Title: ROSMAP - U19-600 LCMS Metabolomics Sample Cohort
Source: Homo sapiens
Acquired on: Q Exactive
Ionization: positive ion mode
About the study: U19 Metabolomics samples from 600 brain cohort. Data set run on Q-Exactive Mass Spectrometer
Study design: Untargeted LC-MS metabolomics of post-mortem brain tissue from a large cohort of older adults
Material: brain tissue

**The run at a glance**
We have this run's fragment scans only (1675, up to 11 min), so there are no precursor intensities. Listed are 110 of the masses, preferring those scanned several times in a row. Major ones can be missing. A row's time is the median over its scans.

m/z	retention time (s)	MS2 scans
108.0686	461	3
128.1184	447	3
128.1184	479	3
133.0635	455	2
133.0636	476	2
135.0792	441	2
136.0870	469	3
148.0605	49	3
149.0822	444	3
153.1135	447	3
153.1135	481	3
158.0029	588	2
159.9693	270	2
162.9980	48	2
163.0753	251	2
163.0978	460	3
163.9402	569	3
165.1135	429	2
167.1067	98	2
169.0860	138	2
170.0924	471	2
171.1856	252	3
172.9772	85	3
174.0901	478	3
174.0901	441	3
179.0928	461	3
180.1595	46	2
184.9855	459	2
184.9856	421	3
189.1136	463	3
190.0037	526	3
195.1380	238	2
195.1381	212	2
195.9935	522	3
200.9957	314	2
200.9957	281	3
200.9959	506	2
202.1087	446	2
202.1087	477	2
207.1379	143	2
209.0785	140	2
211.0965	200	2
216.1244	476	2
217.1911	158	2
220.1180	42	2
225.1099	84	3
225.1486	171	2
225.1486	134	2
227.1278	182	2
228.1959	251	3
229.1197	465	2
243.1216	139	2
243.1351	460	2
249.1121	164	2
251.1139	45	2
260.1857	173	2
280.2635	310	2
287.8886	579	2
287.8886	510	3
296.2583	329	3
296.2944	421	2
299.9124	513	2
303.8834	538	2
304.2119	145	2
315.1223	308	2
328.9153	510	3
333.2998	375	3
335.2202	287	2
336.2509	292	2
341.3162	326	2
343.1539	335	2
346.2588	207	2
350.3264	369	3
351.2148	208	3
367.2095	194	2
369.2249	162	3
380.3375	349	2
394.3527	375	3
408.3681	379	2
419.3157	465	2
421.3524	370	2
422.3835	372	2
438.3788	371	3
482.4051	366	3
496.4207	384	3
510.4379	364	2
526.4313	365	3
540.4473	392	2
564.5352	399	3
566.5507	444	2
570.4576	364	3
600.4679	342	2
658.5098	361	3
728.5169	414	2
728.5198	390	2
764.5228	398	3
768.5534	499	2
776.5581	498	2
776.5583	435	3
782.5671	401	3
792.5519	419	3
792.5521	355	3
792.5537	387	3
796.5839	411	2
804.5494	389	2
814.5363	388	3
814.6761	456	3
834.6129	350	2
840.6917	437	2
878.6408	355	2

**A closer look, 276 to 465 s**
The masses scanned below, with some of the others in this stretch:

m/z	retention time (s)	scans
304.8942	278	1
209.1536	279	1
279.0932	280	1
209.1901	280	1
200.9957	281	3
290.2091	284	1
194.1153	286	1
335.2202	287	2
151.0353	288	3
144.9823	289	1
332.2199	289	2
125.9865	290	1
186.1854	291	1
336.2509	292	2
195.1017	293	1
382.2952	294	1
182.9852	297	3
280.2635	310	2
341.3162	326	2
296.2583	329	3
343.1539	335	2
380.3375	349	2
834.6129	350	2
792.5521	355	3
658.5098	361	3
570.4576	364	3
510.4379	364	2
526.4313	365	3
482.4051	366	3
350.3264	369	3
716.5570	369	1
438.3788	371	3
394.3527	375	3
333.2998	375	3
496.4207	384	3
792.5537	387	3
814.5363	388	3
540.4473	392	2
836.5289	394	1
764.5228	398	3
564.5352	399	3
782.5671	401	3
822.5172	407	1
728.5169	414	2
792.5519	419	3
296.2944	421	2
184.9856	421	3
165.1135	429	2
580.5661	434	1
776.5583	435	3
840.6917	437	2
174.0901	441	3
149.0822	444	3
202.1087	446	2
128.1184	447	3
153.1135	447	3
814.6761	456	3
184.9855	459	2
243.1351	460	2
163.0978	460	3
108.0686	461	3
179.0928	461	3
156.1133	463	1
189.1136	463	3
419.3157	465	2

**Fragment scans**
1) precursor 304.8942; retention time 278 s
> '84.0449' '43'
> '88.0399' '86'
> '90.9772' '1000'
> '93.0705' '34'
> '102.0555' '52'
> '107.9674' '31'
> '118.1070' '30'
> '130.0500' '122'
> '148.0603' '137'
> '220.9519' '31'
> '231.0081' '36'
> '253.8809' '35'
Likely inorganic or metal-containing ion. A better scan would help confirm this. Estimated probability 0.74.

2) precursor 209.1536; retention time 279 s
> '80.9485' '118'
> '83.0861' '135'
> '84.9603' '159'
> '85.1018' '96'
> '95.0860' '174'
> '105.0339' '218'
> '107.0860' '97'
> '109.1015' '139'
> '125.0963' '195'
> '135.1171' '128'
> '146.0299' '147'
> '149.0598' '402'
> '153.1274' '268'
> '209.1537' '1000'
Best ion formula, uncertain: C13H21O2+. Estimated probability 0.72.
Peak assignments: 83.0861 = C6H11+ loss of C7H10O2 | 85.1018 = C6H13+ loss of C7H8O2 | 95.0860 = C7H11+ loss of C6H10O2 | 105.0339 = C7H5O+ | 107.0860 = C8H11+ loss of C5H10O2 | 109.1015 = C8H13+ loss of C5H8O2 | 125.0963 = C8H13O+ loss of C5H8O | 135.1171 = C10H15+ loss of C3H6O2 | 153.1274 = C10H17O+ loss of C3H4O | 209.1537 = C13H21O2+ precursor

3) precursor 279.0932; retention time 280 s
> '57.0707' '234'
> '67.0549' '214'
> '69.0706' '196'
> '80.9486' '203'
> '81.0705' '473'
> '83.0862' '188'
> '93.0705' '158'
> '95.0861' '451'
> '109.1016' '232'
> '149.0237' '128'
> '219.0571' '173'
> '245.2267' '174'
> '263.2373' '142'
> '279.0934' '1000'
Ion formula C18H16OP+; adduct and structure open.

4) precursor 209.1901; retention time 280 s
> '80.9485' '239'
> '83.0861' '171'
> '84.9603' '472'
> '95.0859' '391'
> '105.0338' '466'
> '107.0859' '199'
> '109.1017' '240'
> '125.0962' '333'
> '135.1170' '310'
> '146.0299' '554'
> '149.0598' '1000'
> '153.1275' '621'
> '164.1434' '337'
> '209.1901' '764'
Ion formula C14H25O+; adduct and structure open.

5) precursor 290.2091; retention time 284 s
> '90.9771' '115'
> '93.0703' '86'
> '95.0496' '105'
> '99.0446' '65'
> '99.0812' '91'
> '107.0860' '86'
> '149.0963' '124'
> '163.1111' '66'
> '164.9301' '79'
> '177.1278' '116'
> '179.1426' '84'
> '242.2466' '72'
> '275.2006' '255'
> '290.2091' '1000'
Best ion formula, uncertain: C16H29NNaO2+. A better scan would help confirm this. Estimated probability 0.84.
Peak assignments: 93.0703 = C7H9+ loss of C9H20NNaO2 | 95.0496 = C6H7O+ loss of C10H22NNaO | 99.0446 = C5H7O2+ loss of C11H22NNa | 99.0812 = C6H11O+ loss of C10H18NNaO | 107.0860 = C8H11+ loss of C8H18NNaO2 | 149.0963 = C10H13O+ | 177.1278 = C12H17O+ | 179.1426 = C12H19O+ loss of C4H10NNaO | 290.2091 = C16H29NNaO2+ precursor

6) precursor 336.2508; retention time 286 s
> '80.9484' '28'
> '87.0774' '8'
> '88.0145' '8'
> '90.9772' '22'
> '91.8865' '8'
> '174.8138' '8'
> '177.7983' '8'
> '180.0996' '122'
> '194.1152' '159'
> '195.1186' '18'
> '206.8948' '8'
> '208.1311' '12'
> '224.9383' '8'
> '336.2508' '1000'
Ion formula C18H35NNaO3+; adduct and structure open. A better scan would help confirm this. Estimated probability 0.92.
Peak assignments: 180.0996 = C8H15NNaO2+ loss of C10H20O | 194.1152 = C9H17NNaO2+ loss of C9H18O | 208.1311 = C10H19NNaO2+ loss of C8H16O | 336.2508 = C18H35NNaO3+ precursor
Candidates for C18H35NO3 [M+Na]+, with the chance of each: N-palmitoylglycine, CCCCCCCCCCCCCCCC(=O)NCC(=O)O, p=13% | 2-(dodecanoylamino)-4-methylpentanoic acid, CCCCCCCCCCCC(=O)NC(CC(C)C)C(=O)O, p=3% | GABA-C14:0, CCCCCCCCCCCCCC(=O)NCCCC(=O)O, p=3% | none of these, p=81%

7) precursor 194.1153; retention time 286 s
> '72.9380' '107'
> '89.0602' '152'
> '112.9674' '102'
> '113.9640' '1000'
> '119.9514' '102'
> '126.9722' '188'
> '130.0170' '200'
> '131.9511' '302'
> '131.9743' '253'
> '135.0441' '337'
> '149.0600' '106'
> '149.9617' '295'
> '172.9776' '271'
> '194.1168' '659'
Likely inorganic or metal-containing ion. A better scan would help confirm this. Estimated probability 0.78.

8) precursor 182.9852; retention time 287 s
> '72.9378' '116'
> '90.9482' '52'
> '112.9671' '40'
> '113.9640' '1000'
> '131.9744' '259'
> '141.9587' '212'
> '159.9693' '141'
Likely inorganic or metal-containing ion. Estimated probability 0.80.

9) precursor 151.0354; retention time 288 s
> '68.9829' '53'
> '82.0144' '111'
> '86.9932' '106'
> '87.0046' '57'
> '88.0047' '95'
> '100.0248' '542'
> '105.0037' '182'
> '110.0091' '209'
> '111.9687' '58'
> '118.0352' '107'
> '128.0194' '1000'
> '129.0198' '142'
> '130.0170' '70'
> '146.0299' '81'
Reads as magnesium adduct ion (MgC5H7N2O2+). Estimated probability 0.79.

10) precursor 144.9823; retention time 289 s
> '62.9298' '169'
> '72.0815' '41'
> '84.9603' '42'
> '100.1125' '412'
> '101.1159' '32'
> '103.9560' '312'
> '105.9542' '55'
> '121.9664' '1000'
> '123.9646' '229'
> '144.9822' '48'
Likely inorganic or metal-containing ion. Estimated probability 0.80.

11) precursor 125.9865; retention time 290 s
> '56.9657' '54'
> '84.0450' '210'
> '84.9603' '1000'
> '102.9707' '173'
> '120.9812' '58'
Reads as calcium adduct ion (CaC3H4NO2+). Estimated probability 0.65.

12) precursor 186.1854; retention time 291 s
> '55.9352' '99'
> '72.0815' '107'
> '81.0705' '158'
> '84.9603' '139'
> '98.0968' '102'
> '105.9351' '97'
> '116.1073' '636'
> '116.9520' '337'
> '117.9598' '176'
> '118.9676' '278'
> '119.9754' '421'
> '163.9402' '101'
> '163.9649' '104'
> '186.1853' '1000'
Ion C11H24NO+, likely [M+H]+ of C11H23NO; structure open.

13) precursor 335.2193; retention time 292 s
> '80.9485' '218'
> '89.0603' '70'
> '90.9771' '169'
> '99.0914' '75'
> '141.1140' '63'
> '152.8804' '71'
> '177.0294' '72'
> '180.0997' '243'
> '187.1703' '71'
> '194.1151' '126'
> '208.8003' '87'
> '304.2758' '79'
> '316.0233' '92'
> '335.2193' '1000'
Ion formula C18H32NaO4+; adduct and structure open. Another ion of the same compound would help confirm this.

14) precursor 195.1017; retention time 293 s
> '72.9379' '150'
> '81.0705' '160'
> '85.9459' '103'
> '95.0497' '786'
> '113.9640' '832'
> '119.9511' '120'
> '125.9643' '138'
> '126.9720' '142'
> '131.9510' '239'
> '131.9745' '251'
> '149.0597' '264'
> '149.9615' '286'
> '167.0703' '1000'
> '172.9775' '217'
Ion C11H15O3+, likely [M+H]+ of C11H14O3; structure open. Much of the strong signal is not assigned to this ion.

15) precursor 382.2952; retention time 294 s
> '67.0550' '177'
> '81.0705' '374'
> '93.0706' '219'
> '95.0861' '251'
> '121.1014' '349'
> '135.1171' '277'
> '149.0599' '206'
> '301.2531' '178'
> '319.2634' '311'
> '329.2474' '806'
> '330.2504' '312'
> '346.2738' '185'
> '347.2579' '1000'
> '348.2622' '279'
Ion formula C22H40NO4+; adduct and structure open. Estimated probability 0.96.
Peak assignments: 67.0550 = C5H7+ | 81.0705 = C6H9+ | 93.0706 = C7H9+ | 95.0861 = C7H11+ | 121.1014 = C9H13+ | 135.1171 = C10H15+ | 149.0599 = C9H9O2+ | 301.2531 = C21H33O+ | 319.2634 = C21H35O2+ loss of CH5NO2

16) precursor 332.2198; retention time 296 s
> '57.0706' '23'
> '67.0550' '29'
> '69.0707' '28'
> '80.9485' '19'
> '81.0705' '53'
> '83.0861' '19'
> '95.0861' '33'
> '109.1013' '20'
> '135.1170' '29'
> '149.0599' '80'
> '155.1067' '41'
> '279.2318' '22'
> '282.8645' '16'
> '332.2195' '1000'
Best ion formula, uncertain: C18H31NNaO3+. A better scan would help confirm this. Estimated probability 0.79.
Peak assignments: 57.0706 = C4H9+ | 67.0550 = C5H7+ | 69.0707 = C5H9+ | 81.0705 = C6H9+ | 83.0861 = C6H11+ | 95.0861 = C7H11+ | 109.1013 = C8H13+ | 135.1170 = C10H15+ loss of C8H16NNaO3 | 149.0599 = C9H9O2+ | 155.1067 = C9H15O2+ loss of C9H16NNaO | 279.2318 = C18H31O2+ loss of NNaO | 332.2195 = C18H31NNaO3+ precursor

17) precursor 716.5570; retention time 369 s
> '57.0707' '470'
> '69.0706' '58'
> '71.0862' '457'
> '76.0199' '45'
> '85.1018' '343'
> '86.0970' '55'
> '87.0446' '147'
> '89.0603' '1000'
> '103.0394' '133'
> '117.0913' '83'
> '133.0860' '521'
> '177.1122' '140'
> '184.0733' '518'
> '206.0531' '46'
Level 3: PC O-32:2 | C40H78NO7P | [M+H]+. Sum composition; the individual chains are not resolved.
Peak assignments: 57.0707 = C4H9+ | 69.0706 = C5H9+ | 71.0862 = C5H11+ | 85.1018 = C6H13+ | 86.0970 = C5H12N+ | 87.0446 = C4H7O2+ | 103.0394 = C4H7O3+ | 117.0913 = C6H13O2+ | 184.0733 = C5H15NO4P+

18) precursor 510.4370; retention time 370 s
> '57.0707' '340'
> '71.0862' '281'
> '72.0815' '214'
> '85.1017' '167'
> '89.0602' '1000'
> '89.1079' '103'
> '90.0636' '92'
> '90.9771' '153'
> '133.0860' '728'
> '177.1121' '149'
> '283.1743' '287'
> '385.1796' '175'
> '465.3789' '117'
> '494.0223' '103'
Ion formula C27H60NO7+; adduct and structure open. Estimated probability 0.99. Likely class: Organooxygen compounds.
Peak assignments: 57.0707 = C4H9+ | 71.0862 = C5H11+ | 85.1017 = C6H13+ | 465.3789 = C25H53O7+ loss of C2H7N

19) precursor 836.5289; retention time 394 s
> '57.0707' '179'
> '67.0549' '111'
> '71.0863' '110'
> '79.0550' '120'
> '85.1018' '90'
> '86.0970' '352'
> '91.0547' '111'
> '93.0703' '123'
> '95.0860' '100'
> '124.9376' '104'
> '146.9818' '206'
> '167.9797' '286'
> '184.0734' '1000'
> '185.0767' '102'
Low-mass fragments fit 95.0860 C7H11+, 93.0703 C7H9+, 91.0547 C7H7+, 86.0970 C5H12N+, 85.1018 C6H13+. No formula scored well. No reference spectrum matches.

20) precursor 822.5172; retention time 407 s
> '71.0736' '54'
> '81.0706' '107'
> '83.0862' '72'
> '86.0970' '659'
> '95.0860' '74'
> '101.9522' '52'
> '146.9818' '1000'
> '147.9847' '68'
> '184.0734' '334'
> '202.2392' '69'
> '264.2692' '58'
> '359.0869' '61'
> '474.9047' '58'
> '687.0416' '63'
Low-mass fragments fit 95.0860 C7H11+, 86.0970 C5H12N+, 83.0862 C6H11+, 81.0706 C6H9+. No formula scored well. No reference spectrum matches.

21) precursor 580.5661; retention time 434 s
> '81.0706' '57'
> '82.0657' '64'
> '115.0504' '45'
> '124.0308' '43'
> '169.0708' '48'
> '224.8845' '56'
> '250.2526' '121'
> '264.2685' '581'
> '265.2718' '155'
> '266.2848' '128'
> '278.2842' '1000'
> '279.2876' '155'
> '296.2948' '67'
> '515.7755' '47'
Ion C37H74NO3+, likely [M+H]+ of C37H73NO3; structure open. Estimated probability 0.97.
Peak assignments: 81.0706 = C6H9+ | 82.0657 = C5H8N+ | 264.2685 = C18H34N+ | 266.2848 = C18H36N+ | 278.2842 = C19H36N+ | 296.2948 = C19H38NO+

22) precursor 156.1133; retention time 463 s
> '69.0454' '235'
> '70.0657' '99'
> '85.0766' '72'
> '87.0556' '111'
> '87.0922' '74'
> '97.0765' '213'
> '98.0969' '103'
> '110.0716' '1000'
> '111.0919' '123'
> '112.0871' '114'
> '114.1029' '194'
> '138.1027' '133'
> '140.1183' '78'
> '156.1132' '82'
Ion formula C7H14N3O+; adduct and structure open. Estimated probability 0.99.
Peak assignments: 69.0454 = C3H5N2+ loss of C4H9NO | 70.0657 = C4H8N+ loss of C3H6N2O | 85.0766 = C4H9N2+ loss of C3H5NO | 87.0556 = C3H7N2O+ loss of C4H7N | 87.0922 = C4H11N2+ loss of C3H3NO | 97.0765 = C5H9N2+ loss of C2H5NO | 98.0969 = C6H12N+ loss of CH2N2O | 110.0716 = C5H8N3+ loss of C2H6O | 111.0919 = C6H11N2+ loss of CH3NO | 112.0871 = C5H10N3+ loss of C2H4O | 114.1029 = C5H12N3+ loss of C2H2O | 138.1027 = C7H12N3+ loss of H2O | 156.1132 = C7H14N3O+ precursor

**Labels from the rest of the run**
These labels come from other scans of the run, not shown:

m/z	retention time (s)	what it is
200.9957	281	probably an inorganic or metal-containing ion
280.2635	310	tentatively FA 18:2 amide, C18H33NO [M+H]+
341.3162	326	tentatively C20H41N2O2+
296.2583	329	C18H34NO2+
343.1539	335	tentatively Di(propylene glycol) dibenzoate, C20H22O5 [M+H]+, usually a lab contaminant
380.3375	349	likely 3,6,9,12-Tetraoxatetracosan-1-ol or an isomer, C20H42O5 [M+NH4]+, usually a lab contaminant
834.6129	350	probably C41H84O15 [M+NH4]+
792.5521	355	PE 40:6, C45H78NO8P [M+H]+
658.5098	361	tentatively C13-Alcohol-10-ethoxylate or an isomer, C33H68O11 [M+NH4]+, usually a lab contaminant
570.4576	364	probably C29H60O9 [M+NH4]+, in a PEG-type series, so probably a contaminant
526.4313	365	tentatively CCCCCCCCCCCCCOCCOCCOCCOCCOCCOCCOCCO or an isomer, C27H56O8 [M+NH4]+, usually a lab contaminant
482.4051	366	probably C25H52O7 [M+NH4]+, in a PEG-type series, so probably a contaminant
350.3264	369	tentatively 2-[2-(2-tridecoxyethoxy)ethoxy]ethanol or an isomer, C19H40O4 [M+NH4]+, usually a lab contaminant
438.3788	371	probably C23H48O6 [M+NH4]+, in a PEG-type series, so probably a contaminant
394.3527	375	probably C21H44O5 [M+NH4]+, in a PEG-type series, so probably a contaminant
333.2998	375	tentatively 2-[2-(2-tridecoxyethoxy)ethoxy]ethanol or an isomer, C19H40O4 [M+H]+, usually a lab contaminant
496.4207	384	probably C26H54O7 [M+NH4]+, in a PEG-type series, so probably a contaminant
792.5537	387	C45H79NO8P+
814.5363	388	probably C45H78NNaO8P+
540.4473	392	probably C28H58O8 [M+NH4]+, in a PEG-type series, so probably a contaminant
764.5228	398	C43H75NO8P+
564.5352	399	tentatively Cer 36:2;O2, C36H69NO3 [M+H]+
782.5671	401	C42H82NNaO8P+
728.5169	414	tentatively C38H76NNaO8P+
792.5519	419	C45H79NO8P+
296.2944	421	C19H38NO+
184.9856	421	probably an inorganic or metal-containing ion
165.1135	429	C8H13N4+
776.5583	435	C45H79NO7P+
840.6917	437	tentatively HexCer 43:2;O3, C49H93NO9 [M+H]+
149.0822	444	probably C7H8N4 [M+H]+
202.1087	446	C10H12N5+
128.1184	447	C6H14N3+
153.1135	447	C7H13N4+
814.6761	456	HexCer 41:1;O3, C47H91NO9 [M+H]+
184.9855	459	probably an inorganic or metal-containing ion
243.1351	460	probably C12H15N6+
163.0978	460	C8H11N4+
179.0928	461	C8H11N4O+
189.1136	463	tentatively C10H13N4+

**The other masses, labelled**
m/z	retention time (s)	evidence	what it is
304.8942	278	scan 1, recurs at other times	probably an inorganic or metal-containing ion (perhaps background, or a peak's tail)
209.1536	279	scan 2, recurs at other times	tentatively C13H21O2+ (perhaps background, or a peak's tail)
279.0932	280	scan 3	probably C18H16OP+
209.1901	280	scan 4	probably C14H25O+
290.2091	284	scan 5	tentatively C16H29NNaO2+
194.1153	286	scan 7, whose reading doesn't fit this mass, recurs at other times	no label (perhaps background, or a peak's tail)
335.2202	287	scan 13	probably C18H32NaO4+
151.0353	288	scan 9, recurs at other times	probably a magnesium adduct ion (perhaps background, or a peak's tail)
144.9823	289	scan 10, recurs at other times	probably an inorganic or metal-containing ion (perhaps background, or a peak's tail)
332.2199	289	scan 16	tentatively C18H31NNaO3+
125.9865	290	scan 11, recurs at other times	probably a calcium adduct ion (perhaps background, or a peak's tail)
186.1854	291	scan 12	probably C11H23NO [M+H]+
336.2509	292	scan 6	probably C18H35NNaO3+
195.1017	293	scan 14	probably C11H14O3 [M+H]+ (the spectrum may be mixed)
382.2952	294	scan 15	C22H40NO4+
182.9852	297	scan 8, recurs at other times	probably an inorganic or metal-containing ion (perhaps background, or a peak's tail)
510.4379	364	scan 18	C27H60NO7+
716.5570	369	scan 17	PC O-32:2, C40H78NO7P [M+H]+
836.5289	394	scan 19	no label
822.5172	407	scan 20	no label
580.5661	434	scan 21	probably C37H73NO3 [M+H]+
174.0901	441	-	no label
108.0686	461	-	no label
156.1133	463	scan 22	C7H14N3O+
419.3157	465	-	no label